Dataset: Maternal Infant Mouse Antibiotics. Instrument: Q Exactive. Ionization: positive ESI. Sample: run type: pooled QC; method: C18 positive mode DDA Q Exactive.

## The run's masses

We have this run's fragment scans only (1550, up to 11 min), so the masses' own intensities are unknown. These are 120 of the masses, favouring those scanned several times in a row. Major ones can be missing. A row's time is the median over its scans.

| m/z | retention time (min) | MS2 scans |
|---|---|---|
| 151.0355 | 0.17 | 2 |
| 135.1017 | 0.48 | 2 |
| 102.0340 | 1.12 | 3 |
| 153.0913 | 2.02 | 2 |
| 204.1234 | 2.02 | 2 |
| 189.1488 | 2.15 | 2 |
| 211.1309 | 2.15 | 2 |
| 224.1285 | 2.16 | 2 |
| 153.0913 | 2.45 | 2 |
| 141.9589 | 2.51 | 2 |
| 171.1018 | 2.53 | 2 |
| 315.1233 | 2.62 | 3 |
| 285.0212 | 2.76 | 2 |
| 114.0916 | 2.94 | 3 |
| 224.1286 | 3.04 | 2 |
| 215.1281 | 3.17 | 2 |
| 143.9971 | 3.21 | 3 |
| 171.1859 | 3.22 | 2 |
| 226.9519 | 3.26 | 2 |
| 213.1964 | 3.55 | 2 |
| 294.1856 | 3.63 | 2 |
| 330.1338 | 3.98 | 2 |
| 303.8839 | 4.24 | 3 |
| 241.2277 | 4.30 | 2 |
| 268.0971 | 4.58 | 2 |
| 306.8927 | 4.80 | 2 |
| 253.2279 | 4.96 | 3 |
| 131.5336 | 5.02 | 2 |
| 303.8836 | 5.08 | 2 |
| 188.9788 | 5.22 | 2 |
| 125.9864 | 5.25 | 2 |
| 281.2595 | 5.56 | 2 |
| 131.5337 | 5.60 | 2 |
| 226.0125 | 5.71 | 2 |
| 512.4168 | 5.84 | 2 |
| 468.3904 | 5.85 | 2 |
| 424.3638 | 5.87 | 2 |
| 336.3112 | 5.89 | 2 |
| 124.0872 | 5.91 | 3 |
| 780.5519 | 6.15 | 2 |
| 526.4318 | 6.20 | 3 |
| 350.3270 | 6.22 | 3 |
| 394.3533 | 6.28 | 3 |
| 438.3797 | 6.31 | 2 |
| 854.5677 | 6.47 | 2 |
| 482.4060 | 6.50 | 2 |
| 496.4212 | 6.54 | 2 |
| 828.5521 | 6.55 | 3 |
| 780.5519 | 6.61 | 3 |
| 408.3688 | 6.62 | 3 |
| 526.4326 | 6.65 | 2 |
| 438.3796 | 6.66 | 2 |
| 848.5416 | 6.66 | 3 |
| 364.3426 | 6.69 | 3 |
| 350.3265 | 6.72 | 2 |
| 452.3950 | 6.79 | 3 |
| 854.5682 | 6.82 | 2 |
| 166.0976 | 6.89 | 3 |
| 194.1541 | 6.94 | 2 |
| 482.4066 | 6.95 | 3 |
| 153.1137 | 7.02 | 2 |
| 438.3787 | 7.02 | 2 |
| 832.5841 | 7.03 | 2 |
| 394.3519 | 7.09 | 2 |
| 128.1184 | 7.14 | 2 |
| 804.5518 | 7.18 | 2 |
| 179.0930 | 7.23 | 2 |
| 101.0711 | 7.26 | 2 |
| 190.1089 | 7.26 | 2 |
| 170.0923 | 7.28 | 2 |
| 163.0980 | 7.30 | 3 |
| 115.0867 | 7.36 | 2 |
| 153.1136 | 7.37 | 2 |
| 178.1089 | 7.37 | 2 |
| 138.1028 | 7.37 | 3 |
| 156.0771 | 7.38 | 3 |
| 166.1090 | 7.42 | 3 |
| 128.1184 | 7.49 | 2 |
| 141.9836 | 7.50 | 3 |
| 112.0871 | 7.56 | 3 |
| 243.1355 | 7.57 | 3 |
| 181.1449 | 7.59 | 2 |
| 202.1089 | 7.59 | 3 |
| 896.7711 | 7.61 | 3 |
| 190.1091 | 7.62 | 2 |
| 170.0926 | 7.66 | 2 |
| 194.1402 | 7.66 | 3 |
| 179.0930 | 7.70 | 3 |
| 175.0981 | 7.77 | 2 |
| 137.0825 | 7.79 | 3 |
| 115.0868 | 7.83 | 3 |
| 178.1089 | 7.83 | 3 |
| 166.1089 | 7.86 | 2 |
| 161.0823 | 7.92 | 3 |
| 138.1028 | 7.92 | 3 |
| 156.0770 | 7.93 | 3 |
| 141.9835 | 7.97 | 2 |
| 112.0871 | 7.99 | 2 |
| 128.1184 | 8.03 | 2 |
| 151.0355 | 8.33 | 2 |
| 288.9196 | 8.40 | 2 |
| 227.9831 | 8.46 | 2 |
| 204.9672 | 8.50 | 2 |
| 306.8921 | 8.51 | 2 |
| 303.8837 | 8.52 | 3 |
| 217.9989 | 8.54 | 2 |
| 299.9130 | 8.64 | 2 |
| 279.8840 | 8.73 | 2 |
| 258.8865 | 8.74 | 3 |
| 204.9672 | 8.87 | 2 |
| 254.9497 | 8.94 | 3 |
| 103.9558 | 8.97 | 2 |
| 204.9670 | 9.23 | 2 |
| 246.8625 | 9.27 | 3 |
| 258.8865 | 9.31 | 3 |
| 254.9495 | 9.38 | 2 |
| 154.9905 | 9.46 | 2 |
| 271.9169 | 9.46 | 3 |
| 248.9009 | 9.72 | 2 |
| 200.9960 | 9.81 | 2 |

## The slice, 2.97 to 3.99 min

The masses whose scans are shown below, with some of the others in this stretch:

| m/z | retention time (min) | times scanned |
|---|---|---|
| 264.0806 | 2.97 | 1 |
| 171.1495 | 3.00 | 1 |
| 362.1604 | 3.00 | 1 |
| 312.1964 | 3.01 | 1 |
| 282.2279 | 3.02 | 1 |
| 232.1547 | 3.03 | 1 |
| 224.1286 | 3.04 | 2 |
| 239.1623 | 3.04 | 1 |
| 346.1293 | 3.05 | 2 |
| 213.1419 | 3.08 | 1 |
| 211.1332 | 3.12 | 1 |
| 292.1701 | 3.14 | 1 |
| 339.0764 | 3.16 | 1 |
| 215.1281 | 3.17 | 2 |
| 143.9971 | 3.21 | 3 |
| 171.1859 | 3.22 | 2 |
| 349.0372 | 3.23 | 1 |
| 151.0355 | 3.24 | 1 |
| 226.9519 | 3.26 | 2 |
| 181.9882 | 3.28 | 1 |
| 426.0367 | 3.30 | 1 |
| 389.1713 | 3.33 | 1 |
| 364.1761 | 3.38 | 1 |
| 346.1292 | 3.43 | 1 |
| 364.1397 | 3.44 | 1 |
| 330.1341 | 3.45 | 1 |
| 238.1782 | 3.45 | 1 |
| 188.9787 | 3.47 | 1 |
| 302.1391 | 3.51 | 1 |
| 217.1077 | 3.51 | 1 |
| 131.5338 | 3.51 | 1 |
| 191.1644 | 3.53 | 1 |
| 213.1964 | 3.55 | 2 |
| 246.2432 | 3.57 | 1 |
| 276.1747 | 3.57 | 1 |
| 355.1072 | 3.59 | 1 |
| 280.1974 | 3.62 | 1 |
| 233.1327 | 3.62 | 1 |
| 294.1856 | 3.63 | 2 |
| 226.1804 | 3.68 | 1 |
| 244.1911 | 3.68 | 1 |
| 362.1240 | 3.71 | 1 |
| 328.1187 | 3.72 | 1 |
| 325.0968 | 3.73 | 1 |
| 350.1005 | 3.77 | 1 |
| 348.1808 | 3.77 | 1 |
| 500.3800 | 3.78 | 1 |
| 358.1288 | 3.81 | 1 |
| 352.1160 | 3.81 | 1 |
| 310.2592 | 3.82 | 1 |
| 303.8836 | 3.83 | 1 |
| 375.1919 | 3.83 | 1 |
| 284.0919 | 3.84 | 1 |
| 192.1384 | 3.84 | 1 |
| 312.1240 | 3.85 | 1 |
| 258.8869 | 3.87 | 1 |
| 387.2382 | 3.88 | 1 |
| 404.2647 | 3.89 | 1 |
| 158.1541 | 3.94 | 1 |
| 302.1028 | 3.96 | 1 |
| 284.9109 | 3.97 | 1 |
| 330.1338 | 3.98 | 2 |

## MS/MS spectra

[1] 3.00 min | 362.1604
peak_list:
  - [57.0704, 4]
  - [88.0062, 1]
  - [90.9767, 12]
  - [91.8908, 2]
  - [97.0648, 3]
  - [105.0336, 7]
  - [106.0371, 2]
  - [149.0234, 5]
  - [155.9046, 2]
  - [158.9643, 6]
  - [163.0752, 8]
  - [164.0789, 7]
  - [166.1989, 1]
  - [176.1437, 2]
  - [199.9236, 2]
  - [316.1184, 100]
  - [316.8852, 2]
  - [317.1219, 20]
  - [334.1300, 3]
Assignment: C19H24NO6+; most likely C19H23NO6 as [M+H]+. No structure assigned.
Fragment ions:
  316.1184 = C17H18NO5+ (loss of C2H6O)
  163.0752 = C10H11O2+
  149.0234 = C8H5O3+
  105.0336 = C7H5O+
  57.0704 = C4H9+

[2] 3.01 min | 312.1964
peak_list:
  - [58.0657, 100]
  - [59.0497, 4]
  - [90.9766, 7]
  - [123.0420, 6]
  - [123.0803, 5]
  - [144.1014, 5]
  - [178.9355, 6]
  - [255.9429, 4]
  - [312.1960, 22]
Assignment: Best ion formula, uncertain: C20H26NO2+.
Fragment ions:
  312.1960 = precursor
  144.1014 = C7H14NO2+
  123.0803 = C8H11O+
  59.0497 = C3H7O+
  58.0657 = C3H8N+

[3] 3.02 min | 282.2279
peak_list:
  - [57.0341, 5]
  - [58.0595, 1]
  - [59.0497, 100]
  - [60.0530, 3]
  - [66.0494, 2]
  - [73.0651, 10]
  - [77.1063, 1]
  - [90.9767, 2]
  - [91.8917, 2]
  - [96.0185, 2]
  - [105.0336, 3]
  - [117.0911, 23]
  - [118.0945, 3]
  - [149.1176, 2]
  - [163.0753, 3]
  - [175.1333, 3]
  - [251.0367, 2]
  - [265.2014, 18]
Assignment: C13H32NO5+; most likely C13H28O5 as [M+NH4]+. No structure assigned. Class: Organooxygen compounds.
Fragment ions:
  265.2014 = C13H29O5+ (loss of NH3)
  117.0911 = C6H13O2+
  73.0651 = C4H9O+
  59.0497 = C3H7O+
  57.0341 = C3H5O+
Ranked candidates for C13H28O5 [M+NH4]+:
  3-[3-[3-(3-methoxypropoxy)propoxy]propoxy]propan-1-ol, COCCCOCCCOCCCOCCCO: 0.10
  COCC(C)OCC(C)OCC(C)OCC(C)O: 0.06
  none of these: 0.84

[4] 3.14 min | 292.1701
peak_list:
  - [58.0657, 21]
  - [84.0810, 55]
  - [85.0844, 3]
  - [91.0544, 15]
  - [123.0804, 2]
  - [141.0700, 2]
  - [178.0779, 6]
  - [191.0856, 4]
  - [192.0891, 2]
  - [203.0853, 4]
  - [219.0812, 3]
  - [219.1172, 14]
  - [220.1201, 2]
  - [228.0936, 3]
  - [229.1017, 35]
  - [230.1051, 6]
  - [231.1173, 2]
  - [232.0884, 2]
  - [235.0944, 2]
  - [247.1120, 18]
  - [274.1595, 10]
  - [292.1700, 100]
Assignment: C20H22NO+; most likely C20H21NO as [M+H]+. No structure assigned. Class: Dibenzocycloheptenes.
Fragment ions:
  292.1700 = precursor
  274.1595 = C20H20N+ (loss of H2O)
  247.1120 = C18H15O+ (loss of C2H7N)
  229.1017 = C18H13+
  219.1172 = C17H15+ (loss of C3H7NO)
  219.0812 = C16H11O+ (loss of C4H11N)
  203.0853 = C16H11+ (loss of C4H11NO)
  191.0856 = C15H11+
  178.0779 = C14H10+•
  91.0544 = C7H7+
  84.0810 = C5H10N+
  58.0657 = C3H8N+
Ranked candidates for C20H21NO [M+H]+:
  CN(C)CCC=C1c2ccccc2C2OC2c2ccccc21: 0.24
  CN(C)CCC=C1c2ccccc2CC(=O)c2ccccc21 (in silico): 0.14
  none of these: 0.62

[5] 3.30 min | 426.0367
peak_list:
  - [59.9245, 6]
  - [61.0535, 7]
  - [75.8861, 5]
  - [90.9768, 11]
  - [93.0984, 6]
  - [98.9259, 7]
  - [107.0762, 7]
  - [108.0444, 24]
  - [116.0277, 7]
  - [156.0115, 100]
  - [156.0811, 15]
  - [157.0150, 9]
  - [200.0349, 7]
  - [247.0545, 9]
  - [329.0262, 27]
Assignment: C15H16N5O4S3+; most likely C15H15N5O4S3 as [M+H]+. No structure assigned. Class: Benzene and substituted derivatives.
Fragment ions:
  329.0262 = C10H11N5O4S2+•
  247.0545 = C12H11N2O2S+
  200.0349 = C11H6NO3+
  156.0811 = C11H10N+
  156.0115 = C6H6NO2S+
  116.0277 = C3H6N3S+
  108.0444 = C6H6NO+
Ranked candidates for C15H15N5O4S3 [M+H]+:
  Cc1nnc(NS(=O)(=O)c2ccc(NS(=O)(=O)c3ccc(N)cc3)cc2)s1 (in silico): 0.22
  none of these: 0.78

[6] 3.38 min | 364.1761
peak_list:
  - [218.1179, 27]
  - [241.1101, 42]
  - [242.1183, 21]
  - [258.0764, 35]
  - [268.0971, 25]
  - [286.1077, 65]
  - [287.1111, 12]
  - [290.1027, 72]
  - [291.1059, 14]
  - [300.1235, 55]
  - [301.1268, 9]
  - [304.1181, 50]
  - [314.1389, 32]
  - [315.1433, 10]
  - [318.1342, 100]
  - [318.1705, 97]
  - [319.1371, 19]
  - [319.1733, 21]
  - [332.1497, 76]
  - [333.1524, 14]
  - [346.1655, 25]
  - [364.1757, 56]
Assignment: C19H26NO6+; most likely C19H25NO6 as [M+H]+. No structure assigned.
Fragment ions:
  364.1757 = precursor
  346.1655 = C19H24NO5+ (loss of H2O)
  332.1497 = C18H22NO5+ (loss of CH4O)
  318.1705 = C18H24NO4+ (loss of CH2O2)
  318.1342 = C17H20NO5+ (loss of C2H6O)
  314.1389 = C18H20NO4+
  304.1181 = C16H18NO5+ (loss of C3H8O)
  300.1235 = C17H18NO4+
  290.1027 = C15H16NO5+ (loss of C4H10O)
  286.1077 = C16H16NO4+
  268.0971 = C16H14NO3+
  242.1183 = C15H16NO2+
  241.1101 = C15H15NO2+•
  218.1179 = C13H16NO2+

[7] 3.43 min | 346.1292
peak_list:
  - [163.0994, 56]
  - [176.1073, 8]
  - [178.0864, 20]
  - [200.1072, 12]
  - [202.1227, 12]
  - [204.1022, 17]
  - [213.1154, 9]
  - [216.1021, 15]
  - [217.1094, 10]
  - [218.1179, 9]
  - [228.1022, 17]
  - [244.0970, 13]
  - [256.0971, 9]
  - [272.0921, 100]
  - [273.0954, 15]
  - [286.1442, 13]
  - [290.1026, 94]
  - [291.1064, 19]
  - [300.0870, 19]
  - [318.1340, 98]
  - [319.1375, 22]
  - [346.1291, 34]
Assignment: The ion is C18H20NO6+.
Fragment ions:
  346.1291 = precursor
  318.1340 = C17H20NO5+ (loss of CO)
  300.0870 = C16H14NO5+ (loss of C2H6O)
  290.1026 = C15H16NO5+ (loss of C3H4O)
  272.0921 = C15H14NO4+ (loss of C3H6O2)
  256.0971 = C15H14NO3+ (loss of C3H6O3)
  244.0970 = C14H14NO3+
  228.1022 = C14H14NO2+
  218.1179 = C13H16NO2+
  216.1021 = C13H14NO2+
  204.1022 = C12H14NO2+
  202.1227 = C13H16NO+
  200.1072 = C13H14NO+
  178.0864 = C10H12NO2+
  176.1073 = C11H14NO+
  163.0994 = C10H13NO+•

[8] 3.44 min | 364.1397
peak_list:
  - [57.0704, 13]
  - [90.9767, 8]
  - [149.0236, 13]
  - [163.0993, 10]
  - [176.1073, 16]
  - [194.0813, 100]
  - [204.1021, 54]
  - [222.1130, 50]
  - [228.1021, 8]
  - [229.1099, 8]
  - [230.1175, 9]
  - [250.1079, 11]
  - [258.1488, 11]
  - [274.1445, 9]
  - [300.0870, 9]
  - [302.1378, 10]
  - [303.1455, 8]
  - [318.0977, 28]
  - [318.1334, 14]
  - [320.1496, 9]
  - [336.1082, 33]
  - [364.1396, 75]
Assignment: The ion is C18H22NO7+.
Fragment ions:
  364.1396 = precursor
  336.1082 = C16H18NO7+ (loss of C2H4)
  320.1496 = C17H22NO5+ (loss of CO2)
  318.1334 = C17H20NO5+ (loss of CH2O2)
  318.0977 = C16H16NO6+ (loss of C2H6O)
  300.0870 = C16H14NO5+
  274.1445 = C16H20NO3+ (loss of C2H2O4)
  258.1488 = C16H20NO2+
  250.1079 = C13H16NO4+
  230.1175 = C14H16NO2+
  228.1021 = C14H14NO2+
  222.1130 = C12H16NO3+
  204.1021 = C12H14NO2+
  194.0813 = C10H12NO3+
  176.1073 = C11H14NO+
  149.0236 = C8H5O3+
  57.0704 = C4H9+

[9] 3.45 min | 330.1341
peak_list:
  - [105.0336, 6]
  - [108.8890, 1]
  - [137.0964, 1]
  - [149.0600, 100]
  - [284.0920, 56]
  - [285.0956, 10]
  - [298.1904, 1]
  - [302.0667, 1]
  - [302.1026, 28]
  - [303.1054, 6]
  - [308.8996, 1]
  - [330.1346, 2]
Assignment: C18H20NO5+; most likely C18H19NO5 as [M+H]+. No structure assigned.
Fragment ions:
  330.1346 = precursor
  302.1026 = C16H16NO5+ (loss of C2H4)
  284.0920 = C16H14NO4+ (loss of C2H6O)
  149.0600 = C9H9O2+
  105.0336 = C7H5O+

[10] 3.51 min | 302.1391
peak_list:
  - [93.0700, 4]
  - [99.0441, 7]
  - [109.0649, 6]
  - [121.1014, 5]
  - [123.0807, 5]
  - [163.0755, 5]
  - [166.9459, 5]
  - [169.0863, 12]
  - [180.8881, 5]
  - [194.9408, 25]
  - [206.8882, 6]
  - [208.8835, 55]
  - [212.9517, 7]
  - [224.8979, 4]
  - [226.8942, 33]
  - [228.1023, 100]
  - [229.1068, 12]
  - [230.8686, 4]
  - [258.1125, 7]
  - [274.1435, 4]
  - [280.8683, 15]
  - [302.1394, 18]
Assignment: C17H20NO4+; most likely C17H19NO4 as [M+H]+. No structure assigned. Some main peaks are unassigned, so the spectrum may be mixed.

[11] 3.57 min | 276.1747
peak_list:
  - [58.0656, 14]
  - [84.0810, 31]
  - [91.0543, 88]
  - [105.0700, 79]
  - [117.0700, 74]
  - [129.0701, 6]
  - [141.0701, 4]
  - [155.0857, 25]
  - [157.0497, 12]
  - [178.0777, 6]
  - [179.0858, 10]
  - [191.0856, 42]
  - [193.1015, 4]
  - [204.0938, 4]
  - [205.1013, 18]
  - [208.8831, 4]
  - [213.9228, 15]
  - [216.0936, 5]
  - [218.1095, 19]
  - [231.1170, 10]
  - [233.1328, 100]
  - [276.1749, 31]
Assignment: C20H22N+; most likely C20H21N as [M+H]+. No structure assigned. Class: Dibenzocycloheptenes.
Fragment ions:
  276.1749 = precursor
  233.1328 = C18H17+ (loss of C2H5N)
  231.1170 = C18H15+ (loss of C2H7N)
  218.1095 = C17H14+•
  205.1013 = C16H13+ (loss of C4H9N)
  191.0856 = C15H11+ (loss of C5H11N)
  179.0858 = C14H11+ (loss of C6H11N)
  155.0857 = C12H11+
  141.0701 = C11H9+
  129.0701 = C10H9+
  117.0700 = C9H9+
  105.0700 = C8H9+
  91.0543 = C7H7+
  84.0810 = C5H10N+
  58.0656 = C3H8N+

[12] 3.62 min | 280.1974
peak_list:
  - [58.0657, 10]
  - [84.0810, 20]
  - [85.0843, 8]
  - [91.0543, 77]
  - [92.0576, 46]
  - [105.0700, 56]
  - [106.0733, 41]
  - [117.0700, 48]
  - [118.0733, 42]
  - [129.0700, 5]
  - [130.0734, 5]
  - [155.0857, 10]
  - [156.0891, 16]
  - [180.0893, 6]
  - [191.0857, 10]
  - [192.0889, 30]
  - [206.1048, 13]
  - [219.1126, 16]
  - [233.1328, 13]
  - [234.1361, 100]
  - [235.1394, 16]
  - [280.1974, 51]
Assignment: By mass alone: 58.0657 C3H8N+.

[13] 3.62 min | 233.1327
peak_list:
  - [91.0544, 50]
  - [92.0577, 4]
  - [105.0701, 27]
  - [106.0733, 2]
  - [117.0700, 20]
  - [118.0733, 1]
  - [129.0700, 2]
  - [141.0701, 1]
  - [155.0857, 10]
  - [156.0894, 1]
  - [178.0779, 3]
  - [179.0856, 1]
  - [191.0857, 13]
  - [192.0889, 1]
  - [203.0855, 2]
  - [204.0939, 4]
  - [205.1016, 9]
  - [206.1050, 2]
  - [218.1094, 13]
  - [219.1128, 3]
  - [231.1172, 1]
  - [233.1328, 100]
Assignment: The ion is C18H17+.
Fragment ions:
  233.1328 = precursor
  218.1094 = C17H14+•
  205.1016 = C16H13+ (loss of C2H4)
  203.0855 = C16H11+ (loss of C2H6)
  191.0857 = C15H11+ (loss of C3H6)
  155.0857 = C12H11+ (loss of C6H6)
  129.0700 = C10H9+
  117.0700 = C9H9+
  105.0701 = C8H9+
  91.0544 = C7H7+

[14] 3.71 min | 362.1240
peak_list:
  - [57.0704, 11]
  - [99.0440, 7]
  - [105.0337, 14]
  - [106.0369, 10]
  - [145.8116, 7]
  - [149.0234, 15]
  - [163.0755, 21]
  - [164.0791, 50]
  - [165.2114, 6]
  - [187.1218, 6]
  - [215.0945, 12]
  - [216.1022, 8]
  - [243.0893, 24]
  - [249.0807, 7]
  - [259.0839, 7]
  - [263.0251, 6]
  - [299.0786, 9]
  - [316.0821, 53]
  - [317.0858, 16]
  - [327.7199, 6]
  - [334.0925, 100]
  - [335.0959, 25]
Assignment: Best ion formula, uncertain: C18H20NO7+.
Fragment ions:
  334.0925 = C16H16NO7+ (loss of C2H4)
  316.0821 = C16H14NO6+ (loss of C2H6O)
  243.0893 = C14H13NO3+•
  216.1022 = C13H14NO2+
  215.0945 = C13H13NO2+•
  163.0755 = C10H11O2+
  149.0234 = C8H5O3+
  105.0337 = C7H5O+
  99.0440 = C5H7O2+
  57.0704 = C4H9+

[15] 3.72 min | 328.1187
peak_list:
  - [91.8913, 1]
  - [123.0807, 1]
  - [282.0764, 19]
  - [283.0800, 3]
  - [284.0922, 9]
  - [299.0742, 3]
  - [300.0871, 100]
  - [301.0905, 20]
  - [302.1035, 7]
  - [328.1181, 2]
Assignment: C18H18NO5+; most likely C18H17NO5 as [M+H]+. No structure assigned.
Fragment ions:
  328.1181 = precursor
  302.1035 = C16H16NO5+ (loss of C2H2)
  300.0871 = C16H14NO5+ (loss of C2H4)
  284.0922 = C16H14NO4+ (loss of C2H4O)
  282.0764 = C16H12NO4+ (loss of C2H6O)

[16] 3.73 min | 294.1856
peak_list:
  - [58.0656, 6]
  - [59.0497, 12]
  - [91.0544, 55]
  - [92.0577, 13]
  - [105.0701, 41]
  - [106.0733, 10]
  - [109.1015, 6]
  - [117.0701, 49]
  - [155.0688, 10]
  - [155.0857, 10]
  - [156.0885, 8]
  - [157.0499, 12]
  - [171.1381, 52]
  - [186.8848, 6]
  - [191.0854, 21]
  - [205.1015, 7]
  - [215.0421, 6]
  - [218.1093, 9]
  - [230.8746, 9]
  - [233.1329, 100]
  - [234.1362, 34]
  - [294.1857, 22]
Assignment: The ion is C20H24NO+. Class: Dibenzocycloheptenes.
Fragment ions:
  294.1857 = precursor
  233.1329 = C18H17+ (loss of C2H7NO)
  205.1015 = C16H13+ (loss of C4H11NO)
  191.0854 = C15H11+
  155.0857 = C12H11+
  117.0701 = C9H9+
  109.1015 = C8H13+
  105.0701 = C8H9+
  91.0544 = C7H7+
  59.0497 = C3H7O+
  58.0656 = C3H8N+

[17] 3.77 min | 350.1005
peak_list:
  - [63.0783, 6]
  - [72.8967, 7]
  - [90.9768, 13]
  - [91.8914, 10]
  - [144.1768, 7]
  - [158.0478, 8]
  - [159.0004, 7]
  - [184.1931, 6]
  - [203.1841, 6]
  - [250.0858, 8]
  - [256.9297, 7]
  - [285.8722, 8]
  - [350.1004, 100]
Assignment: Elutes with scan 15, and together they fit one molecule, C18H17NO5, as [M+H]+ there and [M+Na]+ here. That would make the ion C18H17NNaO5+.

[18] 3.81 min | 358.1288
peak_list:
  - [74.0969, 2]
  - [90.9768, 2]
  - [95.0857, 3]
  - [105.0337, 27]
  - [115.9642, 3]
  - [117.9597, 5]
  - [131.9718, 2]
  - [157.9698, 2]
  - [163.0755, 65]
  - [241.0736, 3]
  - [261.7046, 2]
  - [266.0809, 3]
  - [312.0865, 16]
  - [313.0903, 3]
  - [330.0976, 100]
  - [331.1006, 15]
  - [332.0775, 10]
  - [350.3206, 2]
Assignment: C19H20NO6+; most likely C19H19NO6 as [M+H]+. No structure assigned.
Fragment ions:
  330.0976 = C17H16NO6+ (loss of C2H4)
  312.0865 = C17H14NO5+ (loss of C2H6O)
  163.0755 = C10H11O2+
  105.0337 = C7H5O+

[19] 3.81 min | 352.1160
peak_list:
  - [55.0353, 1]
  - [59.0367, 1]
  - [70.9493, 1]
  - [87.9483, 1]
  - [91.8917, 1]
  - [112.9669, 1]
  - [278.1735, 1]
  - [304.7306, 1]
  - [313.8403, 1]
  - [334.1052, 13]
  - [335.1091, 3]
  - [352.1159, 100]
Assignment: C18H19NNaO5+; most likely C18H19NO5 as [M+Na]+. No structure assigned. This ion alone may not settle the call.
Fragment ions:
  352.1159 = precursor
  334.1052 = C18H17NNaO4+ (loss of H2O)

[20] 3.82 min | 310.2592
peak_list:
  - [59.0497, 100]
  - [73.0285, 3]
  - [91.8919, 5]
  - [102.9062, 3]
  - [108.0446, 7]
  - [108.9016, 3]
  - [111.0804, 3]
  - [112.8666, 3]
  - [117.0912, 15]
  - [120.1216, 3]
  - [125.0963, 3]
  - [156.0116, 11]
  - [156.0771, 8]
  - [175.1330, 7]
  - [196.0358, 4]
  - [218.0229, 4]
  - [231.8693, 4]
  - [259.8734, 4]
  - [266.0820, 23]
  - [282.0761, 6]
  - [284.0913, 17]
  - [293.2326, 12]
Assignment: C15H36NO5+; most likely C15H32O5 as [M+NH4]+. No structure assigned. Class: Organooxygen compounds.
Fragment ions:
  293.2326 = C15H33O5+ (loss of NH3)
  117.0912 = C6H13O2+
  59.0497 = C3H7O+
Ranked candidates for C15H32O5 [M+NH4]+:
  CC(O)COC(C)COC(C)COC(C)COC(C)C: 0.26
  2-[2-[2-(2-propoxypropoxy)propoxy]propoxy]propan-1-ol, CCCOC(C)COC(C)COC(C)COC(C)CO (in silico): 0.08
  CCCOCC(C)OCC(C)OCC(C)OCC(C)O: 0.07
  CC(C)OC(C)COC(C)COC(C)COC(C)CO: 0.05
  none of these: 0.54

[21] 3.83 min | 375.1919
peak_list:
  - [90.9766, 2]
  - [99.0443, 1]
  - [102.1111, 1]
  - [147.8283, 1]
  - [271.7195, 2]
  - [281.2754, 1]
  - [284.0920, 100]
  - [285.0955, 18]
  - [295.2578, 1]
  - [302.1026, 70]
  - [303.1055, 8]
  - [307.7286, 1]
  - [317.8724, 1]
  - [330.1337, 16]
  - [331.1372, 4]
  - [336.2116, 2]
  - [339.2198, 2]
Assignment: Best ion formula, uncertain: C20H27N2O5+. Some main peaks are unassigned, so the spectrum may be mixed.

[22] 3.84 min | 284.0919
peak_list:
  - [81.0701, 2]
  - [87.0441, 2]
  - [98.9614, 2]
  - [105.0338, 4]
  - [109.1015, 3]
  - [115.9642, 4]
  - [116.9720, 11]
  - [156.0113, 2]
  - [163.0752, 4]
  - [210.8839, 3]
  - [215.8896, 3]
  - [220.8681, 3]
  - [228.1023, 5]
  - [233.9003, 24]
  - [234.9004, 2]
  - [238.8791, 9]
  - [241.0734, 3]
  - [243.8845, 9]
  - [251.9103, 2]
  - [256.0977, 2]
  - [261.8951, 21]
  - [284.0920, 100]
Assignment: Losses from the precursor: CO to 256.0977. By mass alone: 87.0441 C4H7O2+, 81.0701 C6H9+.

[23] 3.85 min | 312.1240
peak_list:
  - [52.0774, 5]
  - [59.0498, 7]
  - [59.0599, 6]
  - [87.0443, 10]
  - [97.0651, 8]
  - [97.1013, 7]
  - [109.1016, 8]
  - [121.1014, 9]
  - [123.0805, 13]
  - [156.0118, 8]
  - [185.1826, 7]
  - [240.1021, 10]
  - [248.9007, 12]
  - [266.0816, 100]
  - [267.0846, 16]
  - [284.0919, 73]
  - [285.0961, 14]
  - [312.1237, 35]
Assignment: C18H18NO4+; most likely C18H17NO4 as [M+H]+. No structure assigned.
Fragment ions:
  312.1237 = precursor
  284.0919 = C16H14NO4+ (loss of C2H4)
  266.0816 = C16H12NO3+ (loss of C2H6O)
  240.1021 = C15H14NO2+ (loss of C3H4O2)
  123.0805 = C8H11O+
  121.1014 = C9H13+
  109.1016 = C8H13+
  97.0651 = C6H9O+
  87.0443 = C4H7O2+
  59.0498 = C3H7O+

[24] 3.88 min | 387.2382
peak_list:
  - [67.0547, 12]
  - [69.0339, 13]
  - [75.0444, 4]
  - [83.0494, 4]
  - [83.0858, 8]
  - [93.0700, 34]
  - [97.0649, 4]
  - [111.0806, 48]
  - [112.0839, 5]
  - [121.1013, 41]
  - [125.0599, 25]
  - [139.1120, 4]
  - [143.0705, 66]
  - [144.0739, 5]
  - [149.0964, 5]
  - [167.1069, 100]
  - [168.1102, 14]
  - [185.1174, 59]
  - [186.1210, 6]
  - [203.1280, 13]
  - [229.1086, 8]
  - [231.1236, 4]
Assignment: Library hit: 2-[5-[2-[2-[5-(2-hydroxypropyl)oxolan-2-yl]propanoyloxy]propyl]oxolan-2-yl]propanoic acid; C20H34O7; [M+H]+; CC(O)CC1CCC(C(C)C(=O)OC(C)CC2CCC(C(C)C(=O)O)O2)O1. Class: Carboxylic acids and derivatives.
Fragment ions:
  203.1280 = C10H19O4+
  185.1174 = C10H17O3+
  167.1069 = C10H15O2+
  149.0964 = C10H13O+
  143.0705 = C7H11O3+ (piece *C1CCC(C(C)C(=O)O)O1)
  139.1120 = C9H15O+
  125.0599 = C7H9O2+
  121.1013 = C9H13+
  111.0806 = C7H11O+
  97.0649 = C6H9O+
  93.0700 = C7H9+
  83.0858 = C6H11+
  83.0494 = C5H7O+
  75.0444 = C3H7O2+
  69.0339 = C4H5O+
  67.0547 = C5H7+

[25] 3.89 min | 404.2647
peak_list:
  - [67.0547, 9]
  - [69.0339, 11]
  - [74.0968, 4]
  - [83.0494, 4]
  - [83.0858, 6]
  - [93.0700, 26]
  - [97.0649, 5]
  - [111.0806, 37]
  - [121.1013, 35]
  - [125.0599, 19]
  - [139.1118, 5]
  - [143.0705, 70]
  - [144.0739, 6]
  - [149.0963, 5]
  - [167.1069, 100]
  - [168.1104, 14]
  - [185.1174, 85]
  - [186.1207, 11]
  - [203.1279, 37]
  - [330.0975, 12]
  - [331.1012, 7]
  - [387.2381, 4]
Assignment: Appears at about the same time as scan 24, and together they fit one molecule, C20H34O7, as [M+H]+ there and [M+NH4]+ here. [M+NH4]+, C20H34O7, OC(C)CC1CCC(C(C)C(=O)OC(C)CC2CCC(C(C)C(=O)O)O2)O1, 2-[5-[2-[2-[5-(2-hydroxypropyl)oxolan-2-yl]propanoyloxy]propyl]oxolan-2-yl]propanoic acid [level 2]. Class: Organic acids and derivatives > Carboxylic acids and derivatives.
Fragment ions:
  387.2381 = C20H35O7+ (loss of NH3)
  203.1279 = C10H19O4+
  185.1174 = C10H17O3+
  167.1069 = C10H15O2+
  149.0963 = C10H13O+
  143.0705 = C7H11O3+ (piece *C1CCC(C(C)C(=O)O)O1)
  139.1118 = C9H15O+
  125.0599 = C7H9O2+
  121.1013 = C9H13+
  111.0806 = C7H11O+
  97.0649 = C6H9O+
  93.0700 = C7H9+
  83.0858 = C6H11+
  83.0494 = C5H7O+

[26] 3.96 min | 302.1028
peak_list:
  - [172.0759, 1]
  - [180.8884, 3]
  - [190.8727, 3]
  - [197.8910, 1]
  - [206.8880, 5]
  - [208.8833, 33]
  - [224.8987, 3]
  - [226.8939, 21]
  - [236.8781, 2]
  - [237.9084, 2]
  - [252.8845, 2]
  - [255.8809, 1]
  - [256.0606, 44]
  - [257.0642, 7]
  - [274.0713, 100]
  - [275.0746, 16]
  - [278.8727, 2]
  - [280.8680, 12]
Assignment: C16H16NO5+; most likely C16H15NO5 as [M+H]+. No structure assigned.
Fragment ions:
  274.0713 = C14H12NO5+ (loss of C2H4)
  256.0606 = C14H10NO4+ (loss of C2H6O)
Ranked candidates for C16H15NO5 [M+H]+:
  CCOC(=O)c1cn2c3c(cc(OC)cc3c1=O)C(=O)CC2: 0.13
  CCOC(=O)c1cn2c(cc1=O)-c1cc(O)c(O)cc1CC2: 0.12
  none of these: 0.75

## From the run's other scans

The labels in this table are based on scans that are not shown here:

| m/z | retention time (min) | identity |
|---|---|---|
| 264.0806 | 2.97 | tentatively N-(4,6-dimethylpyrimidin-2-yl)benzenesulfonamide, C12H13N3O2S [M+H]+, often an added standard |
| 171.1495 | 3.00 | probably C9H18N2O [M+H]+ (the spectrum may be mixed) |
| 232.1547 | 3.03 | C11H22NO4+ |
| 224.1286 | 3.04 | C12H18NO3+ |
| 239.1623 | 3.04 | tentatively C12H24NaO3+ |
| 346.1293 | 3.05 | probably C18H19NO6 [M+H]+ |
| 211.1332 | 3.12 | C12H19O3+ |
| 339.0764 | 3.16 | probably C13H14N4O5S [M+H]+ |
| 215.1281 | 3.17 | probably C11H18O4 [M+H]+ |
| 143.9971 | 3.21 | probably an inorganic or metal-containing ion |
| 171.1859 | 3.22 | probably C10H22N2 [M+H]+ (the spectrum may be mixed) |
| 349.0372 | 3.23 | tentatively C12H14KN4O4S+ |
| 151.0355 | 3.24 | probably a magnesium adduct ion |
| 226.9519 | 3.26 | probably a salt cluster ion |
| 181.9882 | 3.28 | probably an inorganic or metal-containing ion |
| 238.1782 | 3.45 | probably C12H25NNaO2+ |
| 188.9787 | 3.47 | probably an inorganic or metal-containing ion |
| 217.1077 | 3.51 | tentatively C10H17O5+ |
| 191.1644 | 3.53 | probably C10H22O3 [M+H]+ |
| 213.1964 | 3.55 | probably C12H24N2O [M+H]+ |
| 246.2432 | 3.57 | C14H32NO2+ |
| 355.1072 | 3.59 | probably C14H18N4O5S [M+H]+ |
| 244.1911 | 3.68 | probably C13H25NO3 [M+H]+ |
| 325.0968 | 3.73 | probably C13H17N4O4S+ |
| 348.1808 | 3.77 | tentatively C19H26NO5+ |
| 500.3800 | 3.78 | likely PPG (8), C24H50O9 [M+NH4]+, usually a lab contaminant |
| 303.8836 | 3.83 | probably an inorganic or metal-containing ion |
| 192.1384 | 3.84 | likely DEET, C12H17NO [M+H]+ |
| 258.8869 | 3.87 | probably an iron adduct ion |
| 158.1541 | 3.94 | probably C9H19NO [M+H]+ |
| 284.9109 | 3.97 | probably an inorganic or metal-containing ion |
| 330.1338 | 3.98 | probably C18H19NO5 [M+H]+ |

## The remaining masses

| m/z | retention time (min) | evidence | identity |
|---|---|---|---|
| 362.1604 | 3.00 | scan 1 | probably C19H23NO6 [M+H]+ |
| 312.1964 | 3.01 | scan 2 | tentatively C20H26NO2+ |
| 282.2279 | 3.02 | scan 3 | probably C13H28O5 [M+NH4]+ |
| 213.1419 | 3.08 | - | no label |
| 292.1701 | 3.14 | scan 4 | probably C20H21NO [M+H]+ |
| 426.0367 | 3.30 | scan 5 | probably C15H15N5O4S3 [M+H]+ |
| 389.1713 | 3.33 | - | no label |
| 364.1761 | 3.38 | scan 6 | probably C19H25NO6 [M+H]+ |
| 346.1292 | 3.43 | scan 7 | C18H20NO6+ |
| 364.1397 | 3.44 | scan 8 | C18H22NO7+ |
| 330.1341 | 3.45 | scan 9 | probably C18H19NO5 [M+H]+ |
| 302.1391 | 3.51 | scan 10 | probably C17H19NO4 [M+H]+ (the spectrum may be mixed) |
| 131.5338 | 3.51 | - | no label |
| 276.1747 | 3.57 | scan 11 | probably C20H21N [M+H]+ |
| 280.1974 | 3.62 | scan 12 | no label |
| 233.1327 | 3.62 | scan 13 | C18H17+ |
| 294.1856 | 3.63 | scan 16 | C20H24NO+ |
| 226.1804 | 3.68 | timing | probably [M+H-H2O]+ of the molecule that gives 244.1911 (C13H25NO3) |
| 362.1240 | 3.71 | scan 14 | tentatively C18H20NO7+ |
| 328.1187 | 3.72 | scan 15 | probably C18H17NO5 [M+H]+ |
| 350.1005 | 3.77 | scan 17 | probably C18H17NNaO5+ |
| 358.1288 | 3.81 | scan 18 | probably C19H19NO6 [M+H]+ |
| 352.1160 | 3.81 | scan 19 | probably C18H19NO5 [M+Na]+ |
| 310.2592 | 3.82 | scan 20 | probably C15H32O5 [M+NH4]+ |
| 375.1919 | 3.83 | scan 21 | tentatively C20H27N2O5+ (the spectrum may be mixed) |
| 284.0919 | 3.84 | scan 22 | no label |
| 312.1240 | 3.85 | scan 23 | probably C18H17NO4 [M+H]+ |
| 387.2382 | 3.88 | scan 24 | putatively 2-[5-[2-[2-[5-(2-hydroxypropyl)oxolan-2-yl]propanoyloxy]propyl]oxolan-2-yl]propanoic acid, C20H34O7 [M+H]+ |
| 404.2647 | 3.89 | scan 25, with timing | probably [M+NH4]+ of the molecule that gives 387.2382 (C20H34O7) |
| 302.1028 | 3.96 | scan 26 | probably C16H15NO5 [M+H]+ |

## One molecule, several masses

- At 3.68 min, 2 masses probably come from one molecule, C13H25NO3: 244.1911 [M+H]+ and 226.1804 [M+H-H2O]+.
- At 3.88 min, 2 masses probably come from one molecule, putatively 2-[5-[2-[2-[5-(2-hydroxypropyl)oxolan-2-yl]propanoyloxy]propyl]oxolan-2-yl]propanoic acid (C20H34O7): 387.2382 [M+H]+ and 404.2647 [M+NH4]+.